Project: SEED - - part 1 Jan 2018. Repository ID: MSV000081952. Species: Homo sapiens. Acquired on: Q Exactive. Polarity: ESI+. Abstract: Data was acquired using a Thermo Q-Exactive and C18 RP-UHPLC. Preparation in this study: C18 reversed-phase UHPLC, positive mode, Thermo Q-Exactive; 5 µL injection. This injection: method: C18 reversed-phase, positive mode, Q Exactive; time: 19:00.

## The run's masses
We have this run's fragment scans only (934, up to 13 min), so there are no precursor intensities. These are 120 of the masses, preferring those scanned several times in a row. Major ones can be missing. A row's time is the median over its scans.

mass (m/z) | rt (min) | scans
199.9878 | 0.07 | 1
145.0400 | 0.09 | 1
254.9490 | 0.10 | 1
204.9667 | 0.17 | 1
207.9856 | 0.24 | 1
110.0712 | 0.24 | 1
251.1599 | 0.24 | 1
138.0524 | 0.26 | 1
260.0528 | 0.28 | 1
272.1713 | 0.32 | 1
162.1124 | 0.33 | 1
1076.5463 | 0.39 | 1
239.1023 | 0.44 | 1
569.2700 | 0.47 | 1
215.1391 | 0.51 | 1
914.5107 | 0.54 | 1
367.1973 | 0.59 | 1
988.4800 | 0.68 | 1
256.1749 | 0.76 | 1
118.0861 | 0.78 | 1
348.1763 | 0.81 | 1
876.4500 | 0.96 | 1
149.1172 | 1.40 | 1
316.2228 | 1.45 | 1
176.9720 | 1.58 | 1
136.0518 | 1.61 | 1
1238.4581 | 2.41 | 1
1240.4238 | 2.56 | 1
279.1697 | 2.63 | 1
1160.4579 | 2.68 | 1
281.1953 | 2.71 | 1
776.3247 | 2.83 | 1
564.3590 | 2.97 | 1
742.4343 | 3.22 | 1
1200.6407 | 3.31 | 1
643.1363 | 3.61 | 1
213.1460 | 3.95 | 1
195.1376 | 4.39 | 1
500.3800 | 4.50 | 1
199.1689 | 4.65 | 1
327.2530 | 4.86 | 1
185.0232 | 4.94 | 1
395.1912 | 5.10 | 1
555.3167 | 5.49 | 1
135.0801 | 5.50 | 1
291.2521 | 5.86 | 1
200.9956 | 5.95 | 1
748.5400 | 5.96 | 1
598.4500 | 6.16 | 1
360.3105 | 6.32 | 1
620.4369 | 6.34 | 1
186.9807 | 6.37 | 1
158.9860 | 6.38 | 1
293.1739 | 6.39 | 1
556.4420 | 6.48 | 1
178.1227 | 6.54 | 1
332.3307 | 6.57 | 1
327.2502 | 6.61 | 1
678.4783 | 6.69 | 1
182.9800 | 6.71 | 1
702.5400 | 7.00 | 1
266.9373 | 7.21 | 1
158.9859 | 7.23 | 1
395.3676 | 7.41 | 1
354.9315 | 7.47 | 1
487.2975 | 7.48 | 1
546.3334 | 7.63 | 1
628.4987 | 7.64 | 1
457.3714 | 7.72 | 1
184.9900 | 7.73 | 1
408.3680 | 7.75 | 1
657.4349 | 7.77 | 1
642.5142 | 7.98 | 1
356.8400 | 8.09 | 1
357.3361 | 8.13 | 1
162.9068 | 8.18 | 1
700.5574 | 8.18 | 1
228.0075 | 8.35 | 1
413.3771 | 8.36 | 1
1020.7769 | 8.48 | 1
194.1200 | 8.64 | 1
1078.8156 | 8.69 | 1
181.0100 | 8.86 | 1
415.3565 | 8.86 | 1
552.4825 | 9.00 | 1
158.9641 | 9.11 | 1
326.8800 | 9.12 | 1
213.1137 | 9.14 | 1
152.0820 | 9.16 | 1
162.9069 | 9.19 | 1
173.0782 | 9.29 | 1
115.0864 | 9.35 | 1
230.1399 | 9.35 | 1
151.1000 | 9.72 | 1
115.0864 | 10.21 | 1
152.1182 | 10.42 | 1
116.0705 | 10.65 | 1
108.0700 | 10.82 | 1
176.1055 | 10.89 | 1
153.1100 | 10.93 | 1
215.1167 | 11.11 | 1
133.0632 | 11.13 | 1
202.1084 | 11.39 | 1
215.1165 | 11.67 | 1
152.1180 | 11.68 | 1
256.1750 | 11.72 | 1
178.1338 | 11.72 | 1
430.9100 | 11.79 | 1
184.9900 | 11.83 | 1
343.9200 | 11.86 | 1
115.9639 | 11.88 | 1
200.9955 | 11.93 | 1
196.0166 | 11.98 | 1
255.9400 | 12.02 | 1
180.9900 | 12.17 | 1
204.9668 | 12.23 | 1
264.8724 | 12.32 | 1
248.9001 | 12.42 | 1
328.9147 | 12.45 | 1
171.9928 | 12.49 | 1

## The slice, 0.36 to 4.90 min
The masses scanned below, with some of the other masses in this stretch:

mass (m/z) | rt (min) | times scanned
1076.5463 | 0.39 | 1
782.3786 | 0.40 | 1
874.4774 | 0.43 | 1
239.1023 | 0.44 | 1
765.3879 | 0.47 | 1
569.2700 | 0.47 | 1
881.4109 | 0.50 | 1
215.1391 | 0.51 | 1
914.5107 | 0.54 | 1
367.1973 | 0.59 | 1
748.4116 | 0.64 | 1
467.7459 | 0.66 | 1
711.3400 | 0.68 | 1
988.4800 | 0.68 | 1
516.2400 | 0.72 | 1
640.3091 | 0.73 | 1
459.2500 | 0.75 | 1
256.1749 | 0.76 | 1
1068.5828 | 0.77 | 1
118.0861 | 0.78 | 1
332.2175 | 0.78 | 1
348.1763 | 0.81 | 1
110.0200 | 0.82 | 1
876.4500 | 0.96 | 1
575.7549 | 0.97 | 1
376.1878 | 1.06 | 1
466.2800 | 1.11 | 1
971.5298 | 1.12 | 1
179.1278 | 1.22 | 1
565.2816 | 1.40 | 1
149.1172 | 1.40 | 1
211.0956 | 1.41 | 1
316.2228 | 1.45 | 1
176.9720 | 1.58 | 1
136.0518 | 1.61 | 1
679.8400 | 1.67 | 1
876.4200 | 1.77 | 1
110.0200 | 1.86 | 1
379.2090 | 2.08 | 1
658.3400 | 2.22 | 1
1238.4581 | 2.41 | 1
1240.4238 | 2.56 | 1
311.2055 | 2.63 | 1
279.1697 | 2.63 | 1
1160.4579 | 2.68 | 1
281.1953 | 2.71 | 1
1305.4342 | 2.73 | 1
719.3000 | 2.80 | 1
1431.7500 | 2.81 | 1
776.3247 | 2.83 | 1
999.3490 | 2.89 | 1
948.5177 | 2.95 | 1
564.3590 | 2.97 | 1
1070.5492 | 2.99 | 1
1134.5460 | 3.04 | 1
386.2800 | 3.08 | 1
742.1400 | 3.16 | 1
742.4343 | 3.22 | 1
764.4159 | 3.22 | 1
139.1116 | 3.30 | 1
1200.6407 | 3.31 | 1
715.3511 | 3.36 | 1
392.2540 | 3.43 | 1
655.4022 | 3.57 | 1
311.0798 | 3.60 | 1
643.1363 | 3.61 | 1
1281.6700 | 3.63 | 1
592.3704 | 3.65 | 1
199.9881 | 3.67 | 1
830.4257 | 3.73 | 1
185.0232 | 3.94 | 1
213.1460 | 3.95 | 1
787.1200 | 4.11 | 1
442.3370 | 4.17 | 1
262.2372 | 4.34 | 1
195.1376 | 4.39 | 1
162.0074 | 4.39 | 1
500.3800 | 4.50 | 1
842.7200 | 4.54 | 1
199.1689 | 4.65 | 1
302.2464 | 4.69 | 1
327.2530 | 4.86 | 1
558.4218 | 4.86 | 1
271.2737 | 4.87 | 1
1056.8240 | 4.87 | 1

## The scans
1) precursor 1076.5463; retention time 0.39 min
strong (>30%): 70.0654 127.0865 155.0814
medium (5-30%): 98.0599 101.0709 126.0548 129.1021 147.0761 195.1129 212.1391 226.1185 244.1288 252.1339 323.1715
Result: By mass alone: 147.0761 C5H11N2O3+, 101.0709 C4H9N2O+, 70.0654 C4H8N+.

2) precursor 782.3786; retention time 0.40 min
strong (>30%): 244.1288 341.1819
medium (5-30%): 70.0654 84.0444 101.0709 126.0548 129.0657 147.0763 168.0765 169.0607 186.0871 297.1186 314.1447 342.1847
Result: By mass alone: 169.0607 C7H9N2O3+, 168.0765 C7H10N3O2+, 147.0763 C5H11N2O3+, 129.0657 C5H9N2O2+, 101.0709 C4H9N2O+, 84.0444 C4H6NO+, 70.0654 C4H8N+.

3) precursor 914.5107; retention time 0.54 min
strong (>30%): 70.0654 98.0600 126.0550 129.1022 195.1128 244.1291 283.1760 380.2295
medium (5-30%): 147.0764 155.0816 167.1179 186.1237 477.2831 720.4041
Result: Best ion formula, uncertain: C43H68N11O11+. Estimated probability 0.54.
Fragment ions: m/z 70.0654 C4H8N+; m/z 98.0600 C5H8NO+; m/z 126.0550 C6H8NO2+; m/z 129.1022 C6H13N2O+; m/z 147.0764 C5H11N2O3+; m/z 155.0816 C7H11N2O2+; m/z 167.1179 C9H15N2O+; m/z 186.1237 C8H16N3O2+; m/z 195.1128 C10H15N2O2+; m/z 244.1291 C10H18N3O4+

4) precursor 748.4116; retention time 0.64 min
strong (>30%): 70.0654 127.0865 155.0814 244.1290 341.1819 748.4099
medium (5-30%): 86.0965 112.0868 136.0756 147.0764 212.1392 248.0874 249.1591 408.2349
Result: C33H54N11O9+; most likely C33H53N11O9 as [M+H]+. No structure assigned. Estimated probability 0.87. Likely class: Polypeptides.
Fragment ions: m/z 70.0654 C4H8N+; m/z 86.0965 C5H12N+; m/z 112.0868 C5H10N3+; m/z 127.0865 C6H11N2O+; m/z 136.0756 C8H10NO+; m/z 147.0764 C5H11N2O3+; m/z 155.0814 C7H11N2O2+; m/z 212.1392 C10H18N3O2+; m/z 244.1290 C10H18N3O4+; m/z 248.0874 C8H14N3O6+; m/z 249.1591 C14H21N2O2+; m/z 748.4099 precursor
Chance of each structure for C33H53N11O9 [M+H]+: NCC(=O)N1CCCC1C(=O)N1CCCC1C(=O)NC(CCCN=C(N)N)C(=O)N1CCCC1C(=O)N1CCCC1C(=O)NC(CCC(N)=O)C(=O)O (in silico): 17%; other: 83%

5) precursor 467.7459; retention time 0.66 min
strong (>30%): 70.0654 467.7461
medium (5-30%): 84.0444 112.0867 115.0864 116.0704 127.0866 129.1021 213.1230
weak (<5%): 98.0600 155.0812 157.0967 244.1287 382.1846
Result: By mass alone: 127.0866 C6H11N2O+, 116.0704 C5H10NO2+, 115.0864 C5H11N2O+, 112.0867 C5H10N3+, 84.0444 C4H6NO+, 70.0654 C4H8N+.

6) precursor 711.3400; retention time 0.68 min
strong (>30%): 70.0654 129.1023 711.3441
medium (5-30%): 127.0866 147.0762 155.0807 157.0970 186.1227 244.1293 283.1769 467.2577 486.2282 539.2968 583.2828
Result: C32H48N8NaO9+; most likely C32H48N8O9 as [M+Na]+. No structure assigned. Estimated probability 0.82. Likely class: Polypeptides. This ion alone may not settle the call.
Fragment ions: m/z 70.0654 C4H8N+; m/z 127.0866 C6H11N2O+; m/z 129.1023 C6H13N2O+; m/z 147.0762 C5H11N2O3+; m/z 155.0807 C7H11N2O2+; m/z 157.0970 C7H13N2O2+; m/z 711.3441 precursor

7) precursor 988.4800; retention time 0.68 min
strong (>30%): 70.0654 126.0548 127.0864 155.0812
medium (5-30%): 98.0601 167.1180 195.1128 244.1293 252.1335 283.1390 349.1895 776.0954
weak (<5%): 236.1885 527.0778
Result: By mass alone: 167.1180 C9H15N2O+, 98.0601 C5H8NO+, 70.0654 C4H8N+.

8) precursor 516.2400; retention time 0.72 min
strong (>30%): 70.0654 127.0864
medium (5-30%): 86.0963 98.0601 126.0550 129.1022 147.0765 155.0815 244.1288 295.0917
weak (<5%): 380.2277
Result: By mass alone: 155.0815 C7H11N2O2+, 147.0765 C5H11N2O3+, 129.1022 C6H13N2O+, 126.0550 C6H8NO2+, 98.0601 C5H8NO+, 86.0963 C5H12N+, 70.0654 C4H8N+.

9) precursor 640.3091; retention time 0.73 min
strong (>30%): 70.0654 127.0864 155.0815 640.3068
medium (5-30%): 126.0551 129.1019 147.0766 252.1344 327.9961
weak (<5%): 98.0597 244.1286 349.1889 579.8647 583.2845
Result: Best ion formula, uncertain: C29H43N7NaO8+. This ion alone may not settle the call. Estimated probability 0.71.
Fragment ions: m/z 70.0654 C4H8N+; m/z 98.0597 C5H8NO+; m/z 126.0551 C6H8NO2+; m/z 127.0864 C6H11N2O+; m/z 129.1019 C6H13N2O+; m/z 147.0766 C5H11N2O3+; m/z 155.0815 C7H11N2O2+; m/z 252.1344 C12H18N3O3+; m/z 349.1889 C20H26N2NaO2+; m/z 640.3068 precursor

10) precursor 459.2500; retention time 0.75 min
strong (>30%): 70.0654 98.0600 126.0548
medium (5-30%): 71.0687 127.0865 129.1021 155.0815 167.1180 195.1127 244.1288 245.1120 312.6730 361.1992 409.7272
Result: By mass alone: 167.1180 C9H15N2O+, 155.0815 C7H11N2O2+, 70.0654 C4H8N+.

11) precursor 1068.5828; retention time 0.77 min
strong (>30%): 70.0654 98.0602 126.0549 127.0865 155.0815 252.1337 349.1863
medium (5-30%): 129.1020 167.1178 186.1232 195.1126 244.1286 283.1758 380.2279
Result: By mass alone: 155.0815 C7H11N2O2+, 127.0865 C6H11N2O+, 126.0549 C6H8NO2+, 98.0602 C5H8NO+, 70.0654 C4H8N+.

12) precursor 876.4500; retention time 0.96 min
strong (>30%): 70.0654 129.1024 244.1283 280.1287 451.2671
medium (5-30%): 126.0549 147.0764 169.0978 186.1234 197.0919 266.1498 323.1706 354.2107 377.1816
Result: By mass alone: 147.0764 C5H11N2O3+, 129.1024 C6H13N2O+, 126.0549 C6H8NO2+, 70.0654 C4H8N+.

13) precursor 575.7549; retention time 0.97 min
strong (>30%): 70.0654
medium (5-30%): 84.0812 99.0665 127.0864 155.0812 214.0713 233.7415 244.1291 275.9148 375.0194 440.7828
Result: By mass alone: 99.0665 C3H7N4+, 84.0812 C5H10N+, 70.0654 C4H8N+.

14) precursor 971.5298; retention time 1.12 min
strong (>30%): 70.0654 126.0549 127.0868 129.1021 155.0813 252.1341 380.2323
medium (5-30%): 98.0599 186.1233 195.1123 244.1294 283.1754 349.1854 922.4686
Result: Best ion formula, uncertain: C45H71N12O12+. Estimated probability 0.70.
Fragment ions: m/z 70.0654 C4H8N+; m/z 98.0599 C5H8NO+; m/z 126.0549 C6H8NO2+; m/z 127.0868 C6H11N2O+; m/z 129.1021 C6H13N2O+; m/z 155.0813 C7H11N2O2+; m/z 186.1233 C8H16N3O2+; m/z 195.1123 C10H15N2O2+; m/z 252.1341 C12H18N3O3+
Chance of each structure for C45H70N12O12 [M+H]+: NCCCCC(NC(=O)CNC(=O)C1CCCN1C(=O)C1CCCN1C(=O)C1CCCN1C(=O)C1CCCN1C(=O)C1CCCN1C(=O)CN)C(=O)N1CCCC1C(=O)NC(CCC(N)=O)C(=O)O (in silico): 11%; other: 89%

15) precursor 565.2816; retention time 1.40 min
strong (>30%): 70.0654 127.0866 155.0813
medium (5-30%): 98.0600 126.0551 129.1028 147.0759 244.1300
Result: By mass alone: 147.0759 C5H11N2O3+, 129.1028 C6H13N2O+, 127.0866 C6H11N2O+, 126.0551 C6H8NO2+, 98.0600 C5H8NO+, 70.0654 C4H8N+. Tentative formulas, best first: C22H41N6O11+ 0.12.

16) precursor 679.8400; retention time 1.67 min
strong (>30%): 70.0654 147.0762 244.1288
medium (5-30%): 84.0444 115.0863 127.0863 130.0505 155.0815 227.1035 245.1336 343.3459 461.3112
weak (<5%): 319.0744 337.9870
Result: By mass alone: 155.0815 C7H11N2O2+, 147.0762 C5H11N2O3+, 130.0505 C5H8NO3+, 115.0863 C5H11N2O+, 84.0444 C4H6NO+, 70.0654 C4H8N+.

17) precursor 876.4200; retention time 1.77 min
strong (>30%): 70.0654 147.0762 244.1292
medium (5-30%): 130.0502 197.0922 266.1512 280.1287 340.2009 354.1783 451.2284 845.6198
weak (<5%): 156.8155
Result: By mass alone: 147.0762 C5H11N2O3+, 130.0502 C5H8NO3+, 70.0654 C4H8N+.

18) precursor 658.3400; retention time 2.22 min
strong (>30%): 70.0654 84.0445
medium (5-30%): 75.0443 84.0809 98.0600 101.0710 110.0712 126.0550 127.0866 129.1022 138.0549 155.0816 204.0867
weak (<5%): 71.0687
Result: By mass alone: 155.0816 C7H11N2O2+, 138.0549 C7H8NO2+, 129.1022 C6H13N2O+, 127.0866 C6H11N2O+, 126.0550 C6H8NO2+, 110.0712 C5H8N3+, 101.0710 C4H9N2O+, 98.0600 C5H8NO+, 84.0809 C5H10N+, 84.0445 C4H6NO+, 75.0443 C3H7O2+, 70.0654 C4H8N+.

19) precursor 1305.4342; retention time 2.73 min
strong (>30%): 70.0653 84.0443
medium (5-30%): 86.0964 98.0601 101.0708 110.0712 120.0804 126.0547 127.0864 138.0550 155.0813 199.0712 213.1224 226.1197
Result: By mass alone: 138.0550 C7H8NO2+, 120.0804 C8H10N+, 110.0712 C5H8N3+, 101.0708 C4H9N2O+, 98.0601 C5H8NO+, 86.0964 C5H12N+, 84.0443 C4H6NO+, 70.0653 C4H8N+.

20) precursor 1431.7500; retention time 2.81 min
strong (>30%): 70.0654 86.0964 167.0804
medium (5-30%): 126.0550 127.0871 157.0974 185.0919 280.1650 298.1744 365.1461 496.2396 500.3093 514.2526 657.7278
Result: By mass alone: 157.0974 C7H13N2O2+, 127.0871 C6H11N2O+, 126.0550 C6H8NO2+, 86.0964 C5H12N+, 70.0654 C4H8N+.

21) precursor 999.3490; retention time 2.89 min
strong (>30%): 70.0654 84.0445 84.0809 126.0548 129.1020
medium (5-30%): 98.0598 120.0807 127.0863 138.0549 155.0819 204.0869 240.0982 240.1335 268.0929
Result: By mass alone: 138.0549 C7H8NO2+, 120.0807 C8H10N+, 84.0809 C5H10N+, 84.0445 C4H6NO+, 70.0654 C4H8N+.

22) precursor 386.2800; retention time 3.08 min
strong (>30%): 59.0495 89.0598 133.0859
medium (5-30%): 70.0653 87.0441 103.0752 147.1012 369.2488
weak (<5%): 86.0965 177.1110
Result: By mass alone: 133.0859 C6H13O3+, 89.0598 C4H9O2+, 87.0441 C4H7O2+, 70.0653 C4H8N+, 59.0495 C3H7O+.

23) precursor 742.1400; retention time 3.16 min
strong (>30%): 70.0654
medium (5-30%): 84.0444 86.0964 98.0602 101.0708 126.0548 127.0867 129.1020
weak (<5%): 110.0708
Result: By mass alone: 127.0867 C6H11N2O+, 101.0708 C4H9N2O+, 98.0602 C5H8NO+, 86.0964 C5H12N+, 84.0444 C4H6NO+, 70.0654 C4H8N+.

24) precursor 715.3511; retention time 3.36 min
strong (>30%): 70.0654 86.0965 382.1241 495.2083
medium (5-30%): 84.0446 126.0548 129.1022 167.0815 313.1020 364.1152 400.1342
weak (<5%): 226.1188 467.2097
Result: By mass alone: 167.0815 C8H11N2O2+, 129.1022 C6H13N2O+, 86.0965 C5H12N+, 84.0446 C4H6NO+, 70.0654 C4H8N+.

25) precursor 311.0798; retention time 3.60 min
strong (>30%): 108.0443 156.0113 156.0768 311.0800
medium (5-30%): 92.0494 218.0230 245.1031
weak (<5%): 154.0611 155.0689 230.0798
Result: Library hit: Sulfadimethoxine; C12H14N4O4S; [M+H]+; COc1cc(NS(=O)(=O)c2ccc(N)cc2)nc(OC)n1. The spectrum does not separate it from Sulfadoxine (COc1ncnc(NS(=O)(=O)c2ccc(N)cc2)c1OC).
Fragment ions: m/z 92.0494 C6H6N+; m/z 108.0443 C6H6NO+; m/z 154.0611 C6H8N3O2+; m/z 156.0113 C6H6NO2S+; m/z 156.0768 C6H10N3O2+; m/z 218.0230 C6H8N3O4S+ loss of C6H7N; m/z 245.1031 C12H13N4O2+ loss of H2O2S; m/z 311.0800 precursor

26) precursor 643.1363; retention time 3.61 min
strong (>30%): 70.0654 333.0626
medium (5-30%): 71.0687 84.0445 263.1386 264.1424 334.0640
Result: Comes out with scan 25, and the two masses fit one molecule, C12H14N4O4S, as [M+H]+ there and [2M+Na]+ here. [2M+Na]+ of C12H14N4O4S, probably Sulfadimethoxine, COc1cc(NS(=O)(=O)c2ccc(N)cc2)nc(OC)n1. This ion alone may not settle the call. Estimated probability 0.74.
Fragment ions: m/z 70.0654 C4H8N+; m/z 84.0445 C4H6NO+

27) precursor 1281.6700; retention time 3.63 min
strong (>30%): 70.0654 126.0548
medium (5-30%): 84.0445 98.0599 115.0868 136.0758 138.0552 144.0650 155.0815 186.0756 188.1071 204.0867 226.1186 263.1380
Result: By mass alone: 155.0815 C7H11N2O2+, 144.0650 C6H10NO3+, 138.0552 C7H8NO2+, 136.0758 C8H10NO+, 115.0868 C5H11N2O+, 84.0445 C4H6NO+, 70.0654 C4H8N+.

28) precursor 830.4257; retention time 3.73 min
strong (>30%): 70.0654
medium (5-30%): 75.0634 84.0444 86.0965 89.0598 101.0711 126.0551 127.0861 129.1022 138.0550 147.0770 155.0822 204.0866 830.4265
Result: C38H61N7NaO12+; most likely C38H61N7O12 as [M+Na]+. No structure assigned. This ion alone may not settle the call. Estimated probability 0.82.
Fragment ions: m/z 70.0654 C4H8N+; m/z 84.0444 C4H6NO+; m/z 86.0965 C5H12N+; m/z 89.0598 C4H9O2+; m/z 101.0711 C4H9N2O+; m/z 126.0551 C6H8NO2+; m/z 127.0861 C6H11N2O+; m/z 129.1022 C6H13N2O+; m/z 138.0550 C7H8NO2+; m/z 147.0770 C5H11N2O3+; m/z 830.4265 precursor

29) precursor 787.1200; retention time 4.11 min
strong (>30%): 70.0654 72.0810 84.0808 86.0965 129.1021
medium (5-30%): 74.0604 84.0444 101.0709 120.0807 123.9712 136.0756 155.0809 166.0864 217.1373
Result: By mass alone: 136.0756 C8H10NO+, 120.0807 C8H10N+, 101.0709 C4H9N2O+, 86.0965 C5H12N+, 84.0808 C5H10N+, 84.0444 C4H6NO+, 74.0604 C3H8NO+, 72.0810 C4H10N+, 70.0654 C4H8N+.

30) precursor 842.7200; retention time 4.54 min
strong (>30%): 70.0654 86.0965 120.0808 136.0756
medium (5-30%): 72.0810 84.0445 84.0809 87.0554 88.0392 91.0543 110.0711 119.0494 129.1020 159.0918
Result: By mass alone: 159.0918 C10H11N2+, 136.0756 C8H10NO+, 120.0808 C8H10N+, 110.0711 C5H8N3+, 91.0543 C7H7+, 88.0392 C3H6NO2+, 87.0554 C3H7N2O+, 86.0965 C5H12N+, 84.0809 C5H10N+, 84.0445 C4H6NO+, 72.0810 C4H10N+, 70.0654 C4H8N+.

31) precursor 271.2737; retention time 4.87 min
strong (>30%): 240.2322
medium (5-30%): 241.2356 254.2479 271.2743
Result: Tentatively N-[3-(methylamino)propyl]dodecanamide, CCCCCCCCCCCC(=O)NCCCNC or a related isomer (C16H34N2O, [M+H]+). Estimated probability 0.67.
Fragment ions: m/z 240.2322 C15H30NO+ loss of CH5N; m/z 254.2479 C16H32NO+ loss of NH3; m/z 271.2743 precursor

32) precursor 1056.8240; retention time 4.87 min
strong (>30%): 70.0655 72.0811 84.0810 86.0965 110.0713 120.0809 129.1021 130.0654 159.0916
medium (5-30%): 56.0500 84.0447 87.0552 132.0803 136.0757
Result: By mass alone: 159.0916 C10H11N2+, 136.0757 C8H10NO+, 132.0803 C9H10N+, 130.0654 C9H8N+, 120.0809 C8H10N+, 110.0713 C5H8N3+, 87.0552 C3H7N2O+, 86.0965 C5H12N+, 84.0810 C5H10N+, 84.0447 C4H6NO+, 72.0811 C4H10N+, 70.0655 C4H8N+, 56.0500 C3H6N+.

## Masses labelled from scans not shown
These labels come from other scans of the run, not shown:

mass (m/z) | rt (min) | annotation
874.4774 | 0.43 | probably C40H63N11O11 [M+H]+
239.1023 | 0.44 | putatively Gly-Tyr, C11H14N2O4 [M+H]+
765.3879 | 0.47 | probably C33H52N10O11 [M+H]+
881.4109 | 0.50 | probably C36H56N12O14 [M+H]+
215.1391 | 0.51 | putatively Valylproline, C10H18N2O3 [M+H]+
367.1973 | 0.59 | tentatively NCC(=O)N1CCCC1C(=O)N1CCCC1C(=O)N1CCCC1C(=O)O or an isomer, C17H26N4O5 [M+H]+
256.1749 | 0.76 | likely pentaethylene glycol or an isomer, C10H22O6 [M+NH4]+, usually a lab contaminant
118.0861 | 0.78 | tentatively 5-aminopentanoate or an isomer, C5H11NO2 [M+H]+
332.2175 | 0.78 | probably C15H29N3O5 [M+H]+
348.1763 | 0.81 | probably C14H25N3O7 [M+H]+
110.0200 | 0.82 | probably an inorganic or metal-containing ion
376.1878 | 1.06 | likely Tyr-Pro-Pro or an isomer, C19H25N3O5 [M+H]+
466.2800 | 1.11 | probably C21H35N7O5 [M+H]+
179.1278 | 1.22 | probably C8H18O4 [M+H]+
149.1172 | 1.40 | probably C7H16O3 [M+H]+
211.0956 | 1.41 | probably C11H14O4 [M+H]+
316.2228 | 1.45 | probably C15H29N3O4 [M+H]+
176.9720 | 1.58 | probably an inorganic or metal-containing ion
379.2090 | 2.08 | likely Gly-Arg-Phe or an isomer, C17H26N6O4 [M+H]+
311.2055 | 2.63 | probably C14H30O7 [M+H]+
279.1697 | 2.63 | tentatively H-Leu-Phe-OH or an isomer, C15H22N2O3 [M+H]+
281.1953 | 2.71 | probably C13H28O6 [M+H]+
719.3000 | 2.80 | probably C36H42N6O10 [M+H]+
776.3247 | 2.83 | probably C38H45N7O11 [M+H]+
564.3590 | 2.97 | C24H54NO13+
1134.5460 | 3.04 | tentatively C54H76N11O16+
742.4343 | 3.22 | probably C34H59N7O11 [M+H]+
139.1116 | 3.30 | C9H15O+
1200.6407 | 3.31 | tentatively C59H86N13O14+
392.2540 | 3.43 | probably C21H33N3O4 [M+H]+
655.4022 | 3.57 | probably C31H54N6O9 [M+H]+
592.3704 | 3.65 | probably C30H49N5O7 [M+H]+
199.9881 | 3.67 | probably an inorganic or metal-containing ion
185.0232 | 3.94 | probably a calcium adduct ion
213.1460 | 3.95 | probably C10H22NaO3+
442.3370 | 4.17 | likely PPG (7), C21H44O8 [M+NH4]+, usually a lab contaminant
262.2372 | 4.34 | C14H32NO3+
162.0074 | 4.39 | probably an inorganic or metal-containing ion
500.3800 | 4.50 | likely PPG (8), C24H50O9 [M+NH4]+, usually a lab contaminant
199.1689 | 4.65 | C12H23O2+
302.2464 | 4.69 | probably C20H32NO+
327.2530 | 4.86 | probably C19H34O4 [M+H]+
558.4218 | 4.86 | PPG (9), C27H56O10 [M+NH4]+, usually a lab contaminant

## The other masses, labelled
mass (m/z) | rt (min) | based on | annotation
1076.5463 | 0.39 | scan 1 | no label
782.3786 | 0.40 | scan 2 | no label
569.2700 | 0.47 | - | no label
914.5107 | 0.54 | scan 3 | tentatively C43H68N11O11+
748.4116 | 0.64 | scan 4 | probably C33H53N11O9 [M+H]+
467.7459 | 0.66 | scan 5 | no label
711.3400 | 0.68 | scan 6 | probably C32H48N8O9 [M+Na]+
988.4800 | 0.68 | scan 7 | no label
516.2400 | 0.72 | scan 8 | no label
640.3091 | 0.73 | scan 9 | tentatively C29H43N7NaO8+
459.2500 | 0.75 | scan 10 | no label
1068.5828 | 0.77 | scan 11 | no label
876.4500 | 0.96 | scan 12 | no label
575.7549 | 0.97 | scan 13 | no label
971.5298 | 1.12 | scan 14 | tentatively C45H71N12O12+
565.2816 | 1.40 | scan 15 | no label
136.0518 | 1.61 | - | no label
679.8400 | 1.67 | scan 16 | no label
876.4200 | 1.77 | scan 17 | no label
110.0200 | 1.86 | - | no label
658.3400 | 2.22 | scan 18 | no label
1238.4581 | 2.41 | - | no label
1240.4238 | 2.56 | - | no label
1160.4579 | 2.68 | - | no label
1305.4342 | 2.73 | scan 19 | no label
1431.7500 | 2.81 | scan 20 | no label
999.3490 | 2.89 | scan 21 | no label
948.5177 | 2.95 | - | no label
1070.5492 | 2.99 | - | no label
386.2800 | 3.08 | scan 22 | no label
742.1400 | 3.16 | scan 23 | no label
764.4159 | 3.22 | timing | probably [M+Na]+ of the molecule that gives 742.4343 (C34H59N7O11)
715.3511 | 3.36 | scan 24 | no label
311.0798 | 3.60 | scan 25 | putatively Sulfadimethoxine or an isomer, C12H14N4O4S [M+H]+, often an added standard
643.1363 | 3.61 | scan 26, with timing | probably [2M+Na]+ of the molecule that gives 311.0798 (putatively Sulfadimethoxine or an isomer), often an added standard
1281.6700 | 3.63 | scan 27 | no label
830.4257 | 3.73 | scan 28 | probably C38H61N7O12 [M+Na]+
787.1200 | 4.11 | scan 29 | no label
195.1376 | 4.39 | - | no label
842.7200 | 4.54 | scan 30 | no label
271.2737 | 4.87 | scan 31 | tentatively N-[3-(methylamino)propyl]dodecanamide or an isomer, C16H34N2O [M+H]+, usually a lab contaminant
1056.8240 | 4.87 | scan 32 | no label

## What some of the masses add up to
- At 3.22 min, 2 masses probably come from one molecule, C34H59N7O11: 742.4343 [M+H]+ and 764.4159 [M+Na]+.
- At 3.60 min, 2 masses probably come from one molecule, putatively Sulfadimethoxine or an isomer (C12H14N4O4S), often an added standard: 311.0798 [M+H]+ and 643.1363 [2M+Na]+.